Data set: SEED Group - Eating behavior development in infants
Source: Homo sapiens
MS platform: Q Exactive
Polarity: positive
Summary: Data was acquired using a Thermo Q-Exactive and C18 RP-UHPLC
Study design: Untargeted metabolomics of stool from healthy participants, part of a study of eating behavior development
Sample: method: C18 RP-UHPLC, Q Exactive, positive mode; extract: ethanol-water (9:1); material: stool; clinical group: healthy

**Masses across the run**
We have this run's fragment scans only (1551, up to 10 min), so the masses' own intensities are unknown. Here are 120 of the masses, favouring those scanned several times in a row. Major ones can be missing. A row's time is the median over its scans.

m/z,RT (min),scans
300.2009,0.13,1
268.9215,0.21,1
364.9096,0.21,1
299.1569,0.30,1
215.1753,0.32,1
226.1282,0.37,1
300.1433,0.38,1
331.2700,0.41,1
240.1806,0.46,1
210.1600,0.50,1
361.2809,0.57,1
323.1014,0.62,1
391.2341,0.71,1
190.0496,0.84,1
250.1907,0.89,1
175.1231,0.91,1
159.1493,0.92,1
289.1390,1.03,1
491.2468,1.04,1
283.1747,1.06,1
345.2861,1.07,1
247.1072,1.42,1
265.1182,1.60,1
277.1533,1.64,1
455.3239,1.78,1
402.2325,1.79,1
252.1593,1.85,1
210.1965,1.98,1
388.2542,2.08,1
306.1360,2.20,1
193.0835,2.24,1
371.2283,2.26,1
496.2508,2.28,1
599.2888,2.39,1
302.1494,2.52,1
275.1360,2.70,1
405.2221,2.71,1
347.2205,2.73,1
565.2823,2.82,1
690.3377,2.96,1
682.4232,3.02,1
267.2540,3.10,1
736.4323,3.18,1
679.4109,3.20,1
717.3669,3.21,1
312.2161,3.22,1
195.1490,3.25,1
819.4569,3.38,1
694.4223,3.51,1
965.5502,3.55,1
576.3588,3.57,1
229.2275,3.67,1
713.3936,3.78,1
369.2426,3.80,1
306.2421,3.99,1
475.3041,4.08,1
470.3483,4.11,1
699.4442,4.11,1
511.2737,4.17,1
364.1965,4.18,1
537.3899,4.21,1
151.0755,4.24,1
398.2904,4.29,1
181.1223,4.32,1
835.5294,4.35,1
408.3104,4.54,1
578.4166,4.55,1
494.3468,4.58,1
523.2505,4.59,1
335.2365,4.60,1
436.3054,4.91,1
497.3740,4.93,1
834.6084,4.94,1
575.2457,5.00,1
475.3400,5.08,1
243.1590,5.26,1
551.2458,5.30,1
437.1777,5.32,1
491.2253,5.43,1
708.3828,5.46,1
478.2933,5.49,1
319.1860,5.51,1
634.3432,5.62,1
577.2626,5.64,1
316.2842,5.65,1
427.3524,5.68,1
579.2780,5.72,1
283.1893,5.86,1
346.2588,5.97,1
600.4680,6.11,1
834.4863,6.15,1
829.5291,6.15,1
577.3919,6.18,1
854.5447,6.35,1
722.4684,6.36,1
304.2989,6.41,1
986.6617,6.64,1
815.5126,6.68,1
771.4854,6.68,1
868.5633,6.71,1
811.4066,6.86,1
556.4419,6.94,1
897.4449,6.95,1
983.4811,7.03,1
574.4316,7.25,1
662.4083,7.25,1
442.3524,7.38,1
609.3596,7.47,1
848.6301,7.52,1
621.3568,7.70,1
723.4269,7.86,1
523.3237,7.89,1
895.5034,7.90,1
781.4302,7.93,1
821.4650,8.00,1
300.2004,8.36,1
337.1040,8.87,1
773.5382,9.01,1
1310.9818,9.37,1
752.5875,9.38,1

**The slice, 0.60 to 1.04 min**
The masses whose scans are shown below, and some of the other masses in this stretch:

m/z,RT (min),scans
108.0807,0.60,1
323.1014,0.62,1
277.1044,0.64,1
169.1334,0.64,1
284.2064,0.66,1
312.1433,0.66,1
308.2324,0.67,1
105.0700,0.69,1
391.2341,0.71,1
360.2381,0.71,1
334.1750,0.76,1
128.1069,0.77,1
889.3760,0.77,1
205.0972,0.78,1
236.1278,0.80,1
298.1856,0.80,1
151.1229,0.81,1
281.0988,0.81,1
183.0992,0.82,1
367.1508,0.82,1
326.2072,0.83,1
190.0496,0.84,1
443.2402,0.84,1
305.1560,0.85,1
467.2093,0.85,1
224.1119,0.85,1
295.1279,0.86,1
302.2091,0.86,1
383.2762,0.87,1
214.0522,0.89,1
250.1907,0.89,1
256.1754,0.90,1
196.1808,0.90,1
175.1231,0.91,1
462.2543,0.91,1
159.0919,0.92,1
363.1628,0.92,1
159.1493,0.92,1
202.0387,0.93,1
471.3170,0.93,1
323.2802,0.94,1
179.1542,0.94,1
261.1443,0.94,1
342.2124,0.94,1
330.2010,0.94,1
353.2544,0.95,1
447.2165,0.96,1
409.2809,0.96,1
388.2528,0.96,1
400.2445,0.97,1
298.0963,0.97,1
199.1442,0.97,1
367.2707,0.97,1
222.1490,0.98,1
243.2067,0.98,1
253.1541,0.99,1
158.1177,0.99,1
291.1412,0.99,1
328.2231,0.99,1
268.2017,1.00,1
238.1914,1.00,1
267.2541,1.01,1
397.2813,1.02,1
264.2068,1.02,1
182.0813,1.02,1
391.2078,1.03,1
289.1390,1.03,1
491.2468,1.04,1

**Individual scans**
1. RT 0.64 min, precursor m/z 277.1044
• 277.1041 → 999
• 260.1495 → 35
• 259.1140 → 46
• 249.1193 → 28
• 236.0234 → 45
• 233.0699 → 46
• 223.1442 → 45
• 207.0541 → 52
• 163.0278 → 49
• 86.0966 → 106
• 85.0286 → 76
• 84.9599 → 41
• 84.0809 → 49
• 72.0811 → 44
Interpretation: Low-mass fragments fit 86.0966 C5H12N+, 85.0286 C4H5O2+, 84.0809 C5H10N+, 72.0811 C4H10N+. Possible markers: 86.0966 (leucine or isoleucine immonium), 84.0809 (lysine or pipecolate immonium).

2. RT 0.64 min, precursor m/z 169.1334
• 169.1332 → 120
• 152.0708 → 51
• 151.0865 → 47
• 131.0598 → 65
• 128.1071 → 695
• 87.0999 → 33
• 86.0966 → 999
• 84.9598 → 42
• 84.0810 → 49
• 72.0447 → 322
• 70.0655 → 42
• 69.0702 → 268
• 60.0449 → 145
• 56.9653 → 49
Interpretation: Composition C9H17N2O+; not identified further.
Assigned peaks: 60.0449 = C2H6NO+; 69.0702 = C5H9+; 70.0655 = C4H8N+ (loss of C5H9NO); 72.0447 = C3H6NO+ (loss of C6H11N); 84.0810 = C5H10N+ (loss of C4H7NO); 86.0966 = C5H12N+ (loss of C4H5NO); 128.1071 = C7H14NO+ (loss of C2H3N); 169.1332 = C9H17N2O+ (precursor)

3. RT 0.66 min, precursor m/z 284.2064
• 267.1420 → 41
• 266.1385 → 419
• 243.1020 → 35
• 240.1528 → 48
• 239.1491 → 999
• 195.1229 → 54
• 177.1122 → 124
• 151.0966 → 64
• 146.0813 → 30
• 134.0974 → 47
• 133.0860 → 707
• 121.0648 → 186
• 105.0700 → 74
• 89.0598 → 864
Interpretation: Tentatively 3,6,9,12,15-Pentaoxaheptadecan-1-ol, CCOCCOCCOCCOCCOCCO (C12H26O6, [M+NH4]+).
Assigned peaks: 89.0598 = C4H9O2+; 105.0700 = C8H9+; 121.0648 = C8H9O+; 151.0966 = C6H15O4+; 195.1229 = C8H19O5+ (loss of C4H11NO); 239.1491 = C10H23O6+ (loss of C2H7N)
Ranked candidates for C12H26O6 [M+NH4]+: 3,6,9,12,15-Pentaoxaheptadecan-1-ol, CCOCCOCCOCCOCCOCCO: 0.53; other: 0.47

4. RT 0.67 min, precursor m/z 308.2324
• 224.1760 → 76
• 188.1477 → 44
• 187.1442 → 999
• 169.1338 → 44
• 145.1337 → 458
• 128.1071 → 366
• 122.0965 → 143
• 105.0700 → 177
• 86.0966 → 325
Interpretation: Ranked ion formulas (unconfirmed): C17H30N3O2+ 0.73. If C17H30N3O2+: peaks explained: 224.1760 C12H22N3O+, 187.1442 C9H19N2O2+, 169.1338 C9H17N2O+, 145.1337 C7H17N2O+, 128.1071 C7H14NO+, 122.0965 C8H12N+, 105.0700 C8H9+, 86.0966 C5H12N+.

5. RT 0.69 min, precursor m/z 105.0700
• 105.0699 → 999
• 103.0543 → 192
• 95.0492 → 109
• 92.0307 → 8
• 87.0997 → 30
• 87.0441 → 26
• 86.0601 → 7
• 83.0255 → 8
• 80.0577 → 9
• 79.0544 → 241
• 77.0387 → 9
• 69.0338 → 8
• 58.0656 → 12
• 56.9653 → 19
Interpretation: Composition C8H9+; not identified further.

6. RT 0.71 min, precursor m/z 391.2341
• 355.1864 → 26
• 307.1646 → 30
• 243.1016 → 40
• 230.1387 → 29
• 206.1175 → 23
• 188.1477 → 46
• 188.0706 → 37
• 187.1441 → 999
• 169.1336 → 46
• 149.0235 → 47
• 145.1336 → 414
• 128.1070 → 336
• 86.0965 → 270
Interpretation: Best ion formula, uncertain: C20H31N4O4+.
Assigned peaks: 86.0965 = C5H12N+; 128.1070 = C7H14NO+; 145.1336 = C7H17N2O+; 149.0235 = C8H5O3+; 169.1336 = C9H17N2O+; 187.1441 = C9H19N2O2+; 243.1016 = C15H15O3+

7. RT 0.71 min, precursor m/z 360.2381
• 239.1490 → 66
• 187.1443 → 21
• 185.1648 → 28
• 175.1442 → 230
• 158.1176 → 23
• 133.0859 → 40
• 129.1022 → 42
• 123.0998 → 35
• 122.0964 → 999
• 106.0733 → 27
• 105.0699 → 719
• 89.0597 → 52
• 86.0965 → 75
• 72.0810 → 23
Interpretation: Best ion formula, uncertain: C18H34NO6+.
Assigned peaks: 89.0597 = C4H9O2+; 105.0699 = C8H9+; 239.1490 = C10H23O6+

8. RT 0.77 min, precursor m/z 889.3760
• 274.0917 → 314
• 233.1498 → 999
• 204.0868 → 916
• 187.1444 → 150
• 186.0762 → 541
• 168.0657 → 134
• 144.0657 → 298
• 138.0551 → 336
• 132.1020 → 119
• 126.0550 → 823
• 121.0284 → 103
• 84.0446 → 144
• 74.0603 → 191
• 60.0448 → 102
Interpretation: Best ion formula, uncertain: C35H61N4O22+.
Assigned peaks: 60.0448 = C2H6NO+; 74.0603 = C3H8NO+; 84.0446 = C4H6NO+; 121.0284 = C7H5O2+; 126.0550 = C6H8NO2+; 132.1020 = C6H14NO2+; 138.0551 = C7H8NO2+; 144.0657 = C6H10NO3+; 168.0657 = C8H10NO3+; 186.0762 = C8H12NO4+; 187.1444 = C9H19N2O2+; 204.0868 = C8H14NO5+; 233.1498 = C10H21N2O4+; 274.0917 = C11H16NO7+

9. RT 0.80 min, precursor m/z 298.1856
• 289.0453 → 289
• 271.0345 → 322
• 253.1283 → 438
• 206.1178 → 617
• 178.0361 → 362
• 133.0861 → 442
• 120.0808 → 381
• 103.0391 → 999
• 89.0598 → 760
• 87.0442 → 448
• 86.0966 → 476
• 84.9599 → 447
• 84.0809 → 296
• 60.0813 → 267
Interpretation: Best ion formula, uncertain: C12H28NO7+.
Assigned peaks: 87.0442 = C4H7O2+; 89.0598 = C4H9O2+; 103.0391 = C4H7O3+; 253.1283 = C10H21O7+ (loss of C2H7N)

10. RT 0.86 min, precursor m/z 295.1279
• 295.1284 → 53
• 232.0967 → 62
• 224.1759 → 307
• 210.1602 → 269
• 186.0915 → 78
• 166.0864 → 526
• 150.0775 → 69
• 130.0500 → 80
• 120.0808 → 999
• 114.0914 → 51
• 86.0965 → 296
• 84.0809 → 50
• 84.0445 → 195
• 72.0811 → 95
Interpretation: Glutamylphenylalanine, NC(CCC(=O)NC(Cc1ccccc1)C(=O)O)C(=O)O; C14H18N2O5, [M+H]+. No standard was run. Class: Carboxylic acids and derivatives.
Assigned peaks: 72.0811 = C4H10N+; 84.0445 = C4H6NO+; 84.0809 = C5H10N+; 86.0965 = C5H12N+; 114.0914 = C6H12NO+; 120.0808 = C8H10N+ phenylalanine immonium; 130.0500 = C5H8NO3+ from *C(=O)CCC(N)C(=O)O; 166.0864 = C9H12NO2+ from *NC(Cc1ccccc1)C(=O)O; 186.0915 = C12H12NO+; 232.0967 = C13H14NO3+ (loss of CH5NO2); 295.1284 = C14H19N2O5+ (precursor)
Ranked candidates for C14H18N2O5 [M+H]+: Glutamylphenylalanine, NC(CCC(=O)NC(Cc1ccccc1)C(=O)O)C(=O)O: 1.00; other: 0.00

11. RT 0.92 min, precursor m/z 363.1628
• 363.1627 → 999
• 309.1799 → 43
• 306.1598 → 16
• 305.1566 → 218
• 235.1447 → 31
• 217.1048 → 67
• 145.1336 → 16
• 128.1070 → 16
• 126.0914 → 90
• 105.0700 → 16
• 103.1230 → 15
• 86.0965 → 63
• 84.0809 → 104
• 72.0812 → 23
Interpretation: Neutral losses: C6H10O4 to 217.1048. Low-mass fragments fit 145.1336 C7H17N2O+, 128.1070 C7H14NO+, 126.0914 C7H12NO+, 105.0700 C8H9+, 103.1230 C5H15N2+, 86.0965 C5H12N+, 84.0809 C5H10N+, 72.0812 C4H10N+. Possible markers: 86.0965 (leucine or isoleucine immonium), 84.0809 (lysine or pipecolate immonium).

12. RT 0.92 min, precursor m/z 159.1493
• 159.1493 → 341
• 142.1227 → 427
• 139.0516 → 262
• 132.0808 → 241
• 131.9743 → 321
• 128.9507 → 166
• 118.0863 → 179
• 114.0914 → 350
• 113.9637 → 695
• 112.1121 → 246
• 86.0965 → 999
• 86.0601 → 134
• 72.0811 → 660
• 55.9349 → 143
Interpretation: Ion C8H19N2O+, likely [M+H]+ of C8H18N2O; structure open.
Assigned peaks: 72.0811 = C4H10N+ (loss of C4H9NO); 86.0601 = C4H8NO+ (loss of C4H11N); 86.0965 = C5H12N+ (loss of C3H7NO); 112.1121 = C7H14N+ (loss of CH5NO); 114.0914 = C6H12NO+ (loss of C2H7N); 142.1227 = C8H16NO+ (loss of NH3); 159.1493 = C8H19N2O+ (precursor)

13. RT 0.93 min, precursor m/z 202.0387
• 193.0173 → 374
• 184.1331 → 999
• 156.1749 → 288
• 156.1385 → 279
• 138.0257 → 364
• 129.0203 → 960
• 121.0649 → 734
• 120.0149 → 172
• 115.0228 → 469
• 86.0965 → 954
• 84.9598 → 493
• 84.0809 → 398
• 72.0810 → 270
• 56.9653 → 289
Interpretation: Not annotated.

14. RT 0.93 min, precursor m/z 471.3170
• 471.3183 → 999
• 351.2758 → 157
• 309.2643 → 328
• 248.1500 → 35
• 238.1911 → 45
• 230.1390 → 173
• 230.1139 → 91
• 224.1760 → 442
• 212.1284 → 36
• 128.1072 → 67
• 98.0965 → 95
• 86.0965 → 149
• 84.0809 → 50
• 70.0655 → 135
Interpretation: Neutral losses: C6H10O5 to 309.2643. Low-mass fragments fit 128.1072 C7H14NO+, 98.0965 C6H12N+, 86.0965 C5H12N+, 84.0809 C5H10N+, 70.0655 C4H8N+. Possible markers: 86.0965 (leucine or isoleucine immonium), 70.0655 (proline immonium). Ranked ion formulas (unconfirmed): C23H43N4O6+ 0.20.

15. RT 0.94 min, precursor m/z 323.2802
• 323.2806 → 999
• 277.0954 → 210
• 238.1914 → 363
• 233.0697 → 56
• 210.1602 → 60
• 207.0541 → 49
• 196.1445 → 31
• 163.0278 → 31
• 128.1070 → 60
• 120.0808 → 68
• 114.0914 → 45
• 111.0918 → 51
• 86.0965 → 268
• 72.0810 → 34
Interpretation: Low-mass fragments fit 128.1070 C7H14NO+, 120.0808 C8H10N+, 114.0914 C6H12NO+, 111.0918 C6H11N2+, 86.0965 C5H12N+, 72.0810 C4H10N+. Possible markers: 120.0808 (phenylalanine immonium), 86.0965 (leucine or isoleucine immonium).

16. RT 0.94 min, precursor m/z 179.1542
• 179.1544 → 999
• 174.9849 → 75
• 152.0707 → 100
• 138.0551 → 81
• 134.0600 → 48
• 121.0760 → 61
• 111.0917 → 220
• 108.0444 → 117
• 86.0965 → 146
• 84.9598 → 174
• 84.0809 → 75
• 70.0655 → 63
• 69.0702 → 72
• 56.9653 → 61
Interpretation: Ion C11H19N2+, likely [M+H]+ of C11H18N2; structure open.

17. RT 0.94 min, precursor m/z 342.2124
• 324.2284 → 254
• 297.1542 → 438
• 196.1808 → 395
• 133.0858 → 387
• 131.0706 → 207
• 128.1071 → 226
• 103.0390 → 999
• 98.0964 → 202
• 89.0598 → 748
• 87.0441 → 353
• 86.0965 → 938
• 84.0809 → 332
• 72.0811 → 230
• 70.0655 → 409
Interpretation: Best ion formula, uncertain: C14H32NO8+.
Assigned peaks: 87.0441 = C4H7O2+; 89.0598 = C4H9O2+; 103.0390 = C4H7O3+; 131.0706 = C6H11O3+; 297.1542 = C12H25O8+ (loss of C2H7N)

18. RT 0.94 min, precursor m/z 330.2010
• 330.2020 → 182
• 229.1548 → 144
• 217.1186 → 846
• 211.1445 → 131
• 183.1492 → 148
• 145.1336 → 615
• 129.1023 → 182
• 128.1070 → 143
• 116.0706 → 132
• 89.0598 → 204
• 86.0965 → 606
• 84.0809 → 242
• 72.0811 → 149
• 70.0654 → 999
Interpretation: Best ion formula, uncertain: C15H28N3O5+.
Assigned peaks: 70.0654 = C4H8N+; 72.0811 = C4H10N+; 84.0809 = C5H10N+; 86.0965 = C5H12N+; 89.0598 = C4H9O2+; 116.0706 = C5H10NO2+; 128.1070 = C7H14NO+; 129.1023 = C6H13N2O+; 145.1336 = C7H17N2O+; 183.1492 = C10H19N2O+; 211.1445 = C11H19N2O2+; 217.1186 = C9H17N2O4+; 229.1548 = C11H21N2O3+; 330.2020 = C15H28N3O5+ (precursor)
Ranked candidates for C15H27N3O5 [M+H]+: Ile-Pro-Thr, CCC(C)C(N)C(=O)N1CCCC1C(=O)NC(C(=O)O)C(C)O: 0.07; Leu-Pro-Thr, CC(C)CC(N)C(=O)N1CCCC1C(=O)NC(C(=O)O)C(C)O: 0.03; other: 0.90

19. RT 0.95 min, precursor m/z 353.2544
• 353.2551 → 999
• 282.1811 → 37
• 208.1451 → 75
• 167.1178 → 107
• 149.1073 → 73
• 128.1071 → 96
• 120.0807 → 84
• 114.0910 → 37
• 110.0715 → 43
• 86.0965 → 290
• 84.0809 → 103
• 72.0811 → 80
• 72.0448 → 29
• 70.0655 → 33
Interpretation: Best ion formula, uncertain: C18H33N4O3+.
Assigned peaks: 70.0655 = C4H8N+; 72.0448 = C3H6NO+; 72.0811 = C4H10N+; 84.0809 = C5H10N+; 86.0965 = C5H12N+; 110.0715 = C5H8N3+; 114.0910 = C6H12NO+; 120.0807 = C8H10N+; 128.1071 = C7H14NO+; 149.1073 = C9H13N2+; 167.1178 = C9H15N2O+; 208.1451 = C11H18N3O+; 282.1811 = C14H24N3O3+ (loss of C4H9N); 353.2551 = C18H33N4O3+ (precursor)

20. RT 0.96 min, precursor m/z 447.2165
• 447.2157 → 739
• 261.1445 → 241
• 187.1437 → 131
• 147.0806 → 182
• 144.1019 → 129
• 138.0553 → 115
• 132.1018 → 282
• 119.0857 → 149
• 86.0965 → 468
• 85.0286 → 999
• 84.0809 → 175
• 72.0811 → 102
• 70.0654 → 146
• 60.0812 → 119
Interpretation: Low-mass fragments fit 144.1019 C7H14NO2+, 138.0553 C7H8NO2+, 132.1018 C6H14NO2+, 119.0857 C9H11+, 86.0965 C5H12N+, 85.0286 C4H5O2+, 84.0809 C5H10N+, 72.0811 C4H10N+, 70.0654 C4H8N+, 60.0812 C3H10N+. Possible markers: 86.0965 (leucine or isoleucine immonium), 85.0286 (the acylcarnitine marker), 84.0809 (lysine or pipecolate immonium). Ranked ion formulas (unconfirmed): C20H35N2O7S+ 0.18.

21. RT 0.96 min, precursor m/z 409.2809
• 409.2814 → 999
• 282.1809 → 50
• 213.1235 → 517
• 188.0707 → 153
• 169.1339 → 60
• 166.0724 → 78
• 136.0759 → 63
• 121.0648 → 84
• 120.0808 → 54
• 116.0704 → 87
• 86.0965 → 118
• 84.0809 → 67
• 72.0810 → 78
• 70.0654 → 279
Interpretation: Low-mass fragments fit 169.1339 C9H17N2O+, 166.0724 C6H8N5O+, 136.0759 C8H10NO+, 121.0648 C8H9O+, 120.0808 C8H10N+, 116.0704 C5H10NO2+, 86.0965 C5H12N+, 84.0809 C5H10N+, 72.0810 C4H10N+, 70.0654 C4H8N+. Possible markers: 86.0965 (leucine or isoleucine immonium), 70.0654 (proline immonium). Ranked ion formulas (unconfirmed): C21H37N4O4+ 0.45.

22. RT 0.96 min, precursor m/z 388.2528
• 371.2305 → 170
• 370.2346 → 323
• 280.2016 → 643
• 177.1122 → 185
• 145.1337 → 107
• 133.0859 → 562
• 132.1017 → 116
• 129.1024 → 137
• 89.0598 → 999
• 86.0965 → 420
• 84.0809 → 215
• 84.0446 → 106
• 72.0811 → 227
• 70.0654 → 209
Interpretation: Best ion formula, uncertain: C16H38NO9+.
Assigned peaks: 89.0598 = C4H9O2+; 177.1122 = C8H17O4+

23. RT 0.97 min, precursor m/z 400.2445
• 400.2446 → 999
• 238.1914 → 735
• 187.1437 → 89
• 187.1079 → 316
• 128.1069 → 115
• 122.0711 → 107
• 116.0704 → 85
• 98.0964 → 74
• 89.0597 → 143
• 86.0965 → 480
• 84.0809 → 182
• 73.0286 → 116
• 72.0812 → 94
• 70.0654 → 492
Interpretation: Neutral losses: C6H10O5 to 238.1914. Ranked ion formulas (unconfirmed): C19H34N3O6+ 0.57. If right, neutral C19H33N3O6, [M+H]+. If C19H34N3O6+: assigned product ions: 238.1914 C13H24N3O+, 187.1437 C9H19N2O2+, 187.1079 C8H15N2O3+, 128.1069 C7H14NO+, 122.0711 C6H8N3+, 116.0704 C5H10NO2+, 98.0964 C6H12N+, 89.0597 C4H9O2+, 86.0965 C5H12N+, 84.0809 C5H10N+, 73.0286 C3H5O2+, 72.0812 C4H10N+, 70.0654 C4H8N+.

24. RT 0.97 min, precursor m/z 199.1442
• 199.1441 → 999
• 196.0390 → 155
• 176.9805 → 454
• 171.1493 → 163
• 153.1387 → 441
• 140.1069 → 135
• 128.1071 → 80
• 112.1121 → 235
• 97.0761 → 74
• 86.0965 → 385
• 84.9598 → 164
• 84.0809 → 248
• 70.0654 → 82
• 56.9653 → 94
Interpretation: Best ion formula, uncertain: C10H19N2O2+.
Assigned peaks: 70.0654 = C4H8N+; 84.0809 = C5H10N+; 86.0965 = C5H12N+; 97.0761 = C5H9N2+; 112.1121 = C7H14N+ (loss of C3H5NO2); 128.1071 = C7H14NO+ (loss of C3H5NO); 140.1069 = C8H14NO+ (loss of C2H5NO); 153.1387 = C9H17N2+ (loss of CH2O2); 171.1493 = C9H19N2O+ (loss of CO); 199.1441 = C10H19N2O2+ (precursor)

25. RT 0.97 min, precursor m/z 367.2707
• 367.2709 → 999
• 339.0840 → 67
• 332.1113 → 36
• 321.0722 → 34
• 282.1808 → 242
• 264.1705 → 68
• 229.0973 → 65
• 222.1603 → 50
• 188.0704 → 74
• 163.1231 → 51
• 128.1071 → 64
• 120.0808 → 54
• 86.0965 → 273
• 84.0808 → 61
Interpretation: Best ion formula, uncertain: C19H35N4O3+. This spectrum alone may not be enough to confirm it.
Assigned peaks: 84.0808 = C5H10N+; 86.0965 = C5H12N+; 120.0808 = C8H10N+; 128.1071 = C7H14NO+; 163.1231 = C10H15N2+; 188.0704 = C11H10NO2+; 222.1603 = C12H20N3O+; 264.1705 = C14H22N3O2+; 282.1808 = C14H24N3O3+ (loss of C5H11N); 367.2709 = C19H35N4O3+ (precursor)
Ranked candidates for C19H34N4O3 [M+H]+: NCCCNCCCCNCCCNC(=O)CCc1ccc(O)c(O)c1: 0.32; other: 0.68

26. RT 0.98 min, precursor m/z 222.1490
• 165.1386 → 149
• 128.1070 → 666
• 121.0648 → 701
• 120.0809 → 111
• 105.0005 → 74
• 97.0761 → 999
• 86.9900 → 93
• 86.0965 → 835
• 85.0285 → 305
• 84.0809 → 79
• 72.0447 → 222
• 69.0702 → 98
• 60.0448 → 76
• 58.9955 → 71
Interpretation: Best ion formula, uncertain: C13H20NO2+.
Assigned peaks: 60.0448 = C2H6NO+; 69.0702 = C5H9+; 72.0447 = C3H6NO+; 84.0809 = C5H10N+; 85.0285 = C4H5O2+; 86.0965 = C5H12N+; 120.0809 = C8H10N+; 121.0648 = C8H9O+; 128.1070 = C7H14NO+ (loss of C6H6O)

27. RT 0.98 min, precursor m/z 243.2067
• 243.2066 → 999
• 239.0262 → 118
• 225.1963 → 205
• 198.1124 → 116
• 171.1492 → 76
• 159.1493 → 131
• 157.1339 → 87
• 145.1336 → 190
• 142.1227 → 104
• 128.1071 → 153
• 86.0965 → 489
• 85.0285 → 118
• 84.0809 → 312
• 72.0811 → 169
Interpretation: Ion C13H27N2O2+, likely [M+H]+ of C13H26N2O2; structure open.
Assigned peaks: 72.0811 = C4H10N+; 84.0809 = C5H10N+; 85.0285 = C4H5O2+; 86.0965 = C5H12N+; 128.1071 = C7H14NO+; 142.1227 = C8H16NO+; 145.1336 = C7H17N2O+ (loss of C6H10O); 157.1339 = C8H17N2O+ (loss of C5H10O); 159.1493 = C8H19N2O+ (loss of C5H8O); 171.1492 = C9H19N2O+ (loss of C4H8O); 225.1963 = C13H25N2O+ (loss of H2O); 243.2066 = C13H27N2O2+ (precursor)
Ranked candidates for C13H26N2O2 [M+H]+: N1-acetyl-N7-n-hexanoyl cadaverine, CCCCCC(=O)NCCCCCNC(C)=O: 0.21; N1-acetyl-N7-4''-methyl-pentoyl cadaverine, CC(=O)NCCCCCNC(=O)CCC(C)C: 0.14; other: 0.65

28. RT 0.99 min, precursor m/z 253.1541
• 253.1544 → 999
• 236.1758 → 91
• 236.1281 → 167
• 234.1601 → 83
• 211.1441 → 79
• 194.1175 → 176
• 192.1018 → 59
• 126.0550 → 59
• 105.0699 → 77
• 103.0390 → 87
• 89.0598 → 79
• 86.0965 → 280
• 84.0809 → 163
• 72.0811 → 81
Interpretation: Best ion formula, uncertain: C13H21N2O3+. This scan alone may not settle the call.
Assigned peaks: 72.0811 = C4H10N+; 84.0809 = C5H10N+; 86.0965 = C5H12N+; 103.0390 = C4H7O3+; 105.0699 = C8H9+; 126.0550 = C6H8NO2+; 192.1018 = C11H14NO2+ (loss of C2H7NO); 194.1175 = C11H16NO2+ (loss of C2H5NO); 211.1441 = C11H19N2O2+ (loss of C2H2O); 236.1281 = C13H18NO3+ (loss of NH3); 253.1544 = C13H21N2O3+ (precursor)

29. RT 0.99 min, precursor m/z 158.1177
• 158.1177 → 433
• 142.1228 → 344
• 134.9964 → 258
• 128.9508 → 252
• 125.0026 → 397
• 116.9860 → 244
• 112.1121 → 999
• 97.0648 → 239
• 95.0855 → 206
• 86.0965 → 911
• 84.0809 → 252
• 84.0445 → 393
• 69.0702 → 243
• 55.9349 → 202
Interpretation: Ion C8H16NO2+, likely [M+H]+ of C8H15NO2; structure open.
Assigned peaks: 69.0702 = C5H9+ (loss of C3H7NO2); 84.0445 = C4H6NO+ (loss of C4H10O); 84.0809 = C5H10N+ (loss of C3H6O2); 86.0965 = C5H12N+ (loss of C3H4O2); 95.0855 = C7H11+ (loss of CH5NO2); 97.0648 = C6H9O+ (loss of C2H7NO); 112.1121 = C7H14N+ (loss of CH2O2); 158.1177 = C8H16NO2+ (precursor)

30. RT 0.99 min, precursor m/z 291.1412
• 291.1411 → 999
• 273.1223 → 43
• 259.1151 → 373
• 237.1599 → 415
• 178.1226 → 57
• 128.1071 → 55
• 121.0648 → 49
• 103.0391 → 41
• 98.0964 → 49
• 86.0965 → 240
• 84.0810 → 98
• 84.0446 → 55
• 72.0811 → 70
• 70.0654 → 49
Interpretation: Neutral losses: CH4O to 259.1151. Low-mass fragments fit 128.1071 C7H14NO+, 121.0648 C8H9O+, 98.0964 C6H12N+, 86.0965 C5H12N+, 84.0810 C5H10N+, 84.0446 C4H6NO+, 72.0811 C4H10N+, 70.0654 C4H8N+. Possible markers: 86.0965 (leucine or isoleucine immonium), 84.0810 (lysine or pipecolate immonium).

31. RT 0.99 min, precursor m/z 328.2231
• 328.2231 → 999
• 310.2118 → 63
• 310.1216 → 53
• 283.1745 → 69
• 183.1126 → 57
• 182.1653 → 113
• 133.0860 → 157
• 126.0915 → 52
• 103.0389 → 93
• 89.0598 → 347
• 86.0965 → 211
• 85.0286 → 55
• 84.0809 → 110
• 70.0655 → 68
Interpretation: Ion C16H30N3O4+, likely [M+H]+ of C16H29N3O4; structure open. This scan alone may not settle the call.
Assigned peaks: 70.0655 = C4H8N+; 84.0809 = C5H10N+; 85.0286 = C4H5O2+; 86.0965 = C5H12N+; 103.0389 = C4H7O3+; 126.0915 = C7H12NO+; 182.1653 = C10H20N3+; 183.1126 = C9H15N2O2+; 310.2118 = C16H28N3O3+ (loss of H2O); 328.2231 = C16H30N3O4+ (precursor)
Ranked candidates for C16H29N3O4 [M+H]+: Ile-Val-Pro, CCC(C)C(N)C(=O)NC(C(=O)N1CCCC1C(=O)O)C(C)C: 0.08; Val-Ile-Pro, CCC(C)C(NC(=O)C(N)C(C)C)C(=O)N1CCCC1C(=O)O: 0.07; Leu-Val-Pro, CC(C)CC(N)C(=O)NC(C(=O)N1CCCC1C(=O)O)C(C)C: 0.05; Val-Leu-Pro, CC(C)CC(NC(=O)C(N)C(C)C)C(=O)N1CCCC1C(=O)O: 0.03; other: 0.77

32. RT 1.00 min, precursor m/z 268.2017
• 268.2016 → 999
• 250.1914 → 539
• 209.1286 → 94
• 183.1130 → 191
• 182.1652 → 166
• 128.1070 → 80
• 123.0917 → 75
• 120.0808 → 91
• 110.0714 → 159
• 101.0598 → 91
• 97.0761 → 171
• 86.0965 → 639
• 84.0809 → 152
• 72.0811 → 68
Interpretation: Best ion formula, uncertain: C14H26N3O2+.
Assigned peaks: 72.0811 = C4H10N+; 84.0809 = C5H10N+; 86.0965 = C5H12N+; 97.0761 = C5H9N2+; 101.0598 = C5H9O2+; 110.0714 = C5H8N3+; 120.0808 = C8H10N+; 123.0917 = C7H11N2+; 128.1070 = C7H14NO+; 182.1652 = C10H20N3+ (loss of C4H6O2); 183.1130 = C9H15N2O2+ (loss of C5H11N); 209.1286 = C11H17N2O2+ (loss of C3H9N); 250.1914 = C14H24N3O+ (loss of H2O); 268.2016 = C14H26N3O2+ (precursor)

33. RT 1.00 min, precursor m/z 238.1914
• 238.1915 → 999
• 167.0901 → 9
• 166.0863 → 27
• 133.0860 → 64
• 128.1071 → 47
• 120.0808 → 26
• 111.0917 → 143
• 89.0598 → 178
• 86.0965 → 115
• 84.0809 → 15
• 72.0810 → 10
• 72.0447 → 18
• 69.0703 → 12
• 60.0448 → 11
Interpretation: Best ion formula, uncertain: C13H24N3O+. This ion alone may not settle the call.
Assigned peaks: 60.0448 = C2H6NO+; 69.0703 = C5H9+; 72.0447 = C3H6NO+; 72.0810 = C4H10N+; 84.0809 = C5H10N+; 86.0965 = C5H12N+; 111.0917 = C6H11N2+; 120.0808 = C8H10N+; 128.1071 = C7H14NO+; 238.1915 = C13H24N3O+ (precursor)

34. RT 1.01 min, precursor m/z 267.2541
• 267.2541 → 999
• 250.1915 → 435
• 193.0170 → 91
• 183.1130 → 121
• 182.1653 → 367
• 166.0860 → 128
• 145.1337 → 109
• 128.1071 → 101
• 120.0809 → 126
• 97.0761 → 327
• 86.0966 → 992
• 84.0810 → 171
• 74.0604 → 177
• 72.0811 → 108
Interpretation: Low-mass fragments fit 97.0761 C5H9N2+, 86.0966 C5H12N+, 84.0810 C5H10N+, 72.0811 C4H10N+. Possible markers: 86.0966 (leucine or isoleucine immonium), 84.0810 (lysine or pipecolate immonium).

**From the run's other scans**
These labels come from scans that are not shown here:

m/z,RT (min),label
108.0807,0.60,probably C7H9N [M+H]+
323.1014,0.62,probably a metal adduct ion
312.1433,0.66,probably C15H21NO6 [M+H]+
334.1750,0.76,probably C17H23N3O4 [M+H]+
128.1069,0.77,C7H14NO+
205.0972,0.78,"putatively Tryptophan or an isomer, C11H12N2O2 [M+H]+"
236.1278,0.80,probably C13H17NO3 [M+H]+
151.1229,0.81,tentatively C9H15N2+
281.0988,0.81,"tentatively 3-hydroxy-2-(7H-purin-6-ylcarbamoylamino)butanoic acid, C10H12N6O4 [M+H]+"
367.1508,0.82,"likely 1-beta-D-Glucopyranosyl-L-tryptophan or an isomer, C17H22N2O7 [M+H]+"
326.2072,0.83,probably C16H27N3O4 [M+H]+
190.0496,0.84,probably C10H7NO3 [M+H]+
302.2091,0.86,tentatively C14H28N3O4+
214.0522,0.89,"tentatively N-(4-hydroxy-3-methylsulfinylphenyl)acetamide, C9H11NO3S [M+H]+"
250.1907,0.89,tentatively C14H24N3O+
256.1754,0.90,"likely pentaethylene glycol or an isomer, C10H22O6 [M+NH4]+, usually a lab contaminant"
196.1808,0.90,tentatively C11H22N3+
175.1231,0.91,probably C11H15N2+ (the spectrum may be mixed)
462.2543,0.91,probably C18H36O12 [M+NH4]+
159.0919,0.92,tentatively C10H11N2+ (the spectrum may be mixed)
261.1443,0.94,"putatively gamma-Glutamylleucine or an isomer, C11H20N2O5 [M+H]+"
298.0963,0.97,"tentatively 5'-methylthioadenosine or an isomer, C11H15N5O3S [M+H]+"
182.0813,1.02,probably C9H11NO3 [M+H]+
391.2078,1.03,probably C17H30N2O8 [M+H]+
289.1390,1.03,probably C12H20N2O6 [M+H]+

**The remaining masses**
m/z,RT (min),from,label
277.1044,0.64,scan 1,no label
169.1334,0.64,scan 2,C9H17N2O+
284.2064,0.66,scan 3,"tentatively 3,6,9,12,15-Pentaoxaheptadecan-1-ol, C12H26O6 [M+NH4]+, usually a lab contaminant"
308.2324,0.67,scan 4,no label
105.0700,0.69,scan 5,probably C8H9+
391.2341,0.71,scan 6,tentatively C20H31N4O4+
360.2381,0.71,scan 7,tentatively C18H34NO6+
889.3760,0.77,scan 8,tentatively C35H61N4O22+
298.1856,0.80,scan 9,tentatively C12H28NO7+
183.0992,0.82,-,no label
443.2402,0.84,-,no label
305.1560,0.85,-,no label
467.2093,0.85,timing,probably [M+Na]+ of the molecule that gives 462.2543 (C18H36O12)
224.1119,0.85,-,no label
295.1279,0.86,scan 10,"Glutamylphenylalanine, C14H18N2O5 [M+H]+"
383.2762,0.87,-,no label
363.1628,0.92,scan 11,no label
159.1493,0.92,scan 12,probably C8H18N2O [M+H]+
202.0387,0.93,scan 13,no label
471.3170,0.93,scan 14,no label
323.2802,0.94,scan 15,no label
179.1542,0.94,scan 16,probably C11H18N2 [M+H]+
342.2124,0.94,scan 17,tentatively C14H32NO8+
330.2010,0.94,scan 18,tentatively C15H28N3O5+
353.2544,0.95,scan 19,tentatively C18H33N4O3+
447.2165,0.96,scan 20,no label
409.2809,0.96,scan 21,no label
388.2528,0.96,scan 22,tentatively C16H38NO9+
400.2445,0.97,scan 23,no label
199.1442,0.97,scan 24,tentatively C10H19N2O2+
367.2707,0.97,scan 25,tentatively C19H35N4O3+
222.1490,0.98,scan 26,tentatively C13H20NO2+
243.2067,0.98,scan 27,probably C13H26N2O2 [M+H]+
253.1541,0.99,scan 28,tentatively C13H21N2O3+
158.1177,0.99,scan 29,probably C8H15NO2 [M+H]+
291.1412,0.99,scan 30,no label
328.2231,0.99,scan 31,probably C16H29N3O4 [M+H]+
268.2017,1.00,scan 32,tentatively C14H26N3O2+
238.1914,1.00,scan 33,tentatively C13H24N3O+
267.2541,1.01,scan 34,no label
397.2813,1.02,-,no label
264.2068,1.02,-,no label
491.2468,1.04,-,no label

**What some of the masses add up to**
- At 0.91 min, 2 masses probably come from one molecule, C18H36O12: 462.2543 [M+NH4]+ and 467.2093 [M+Na]+.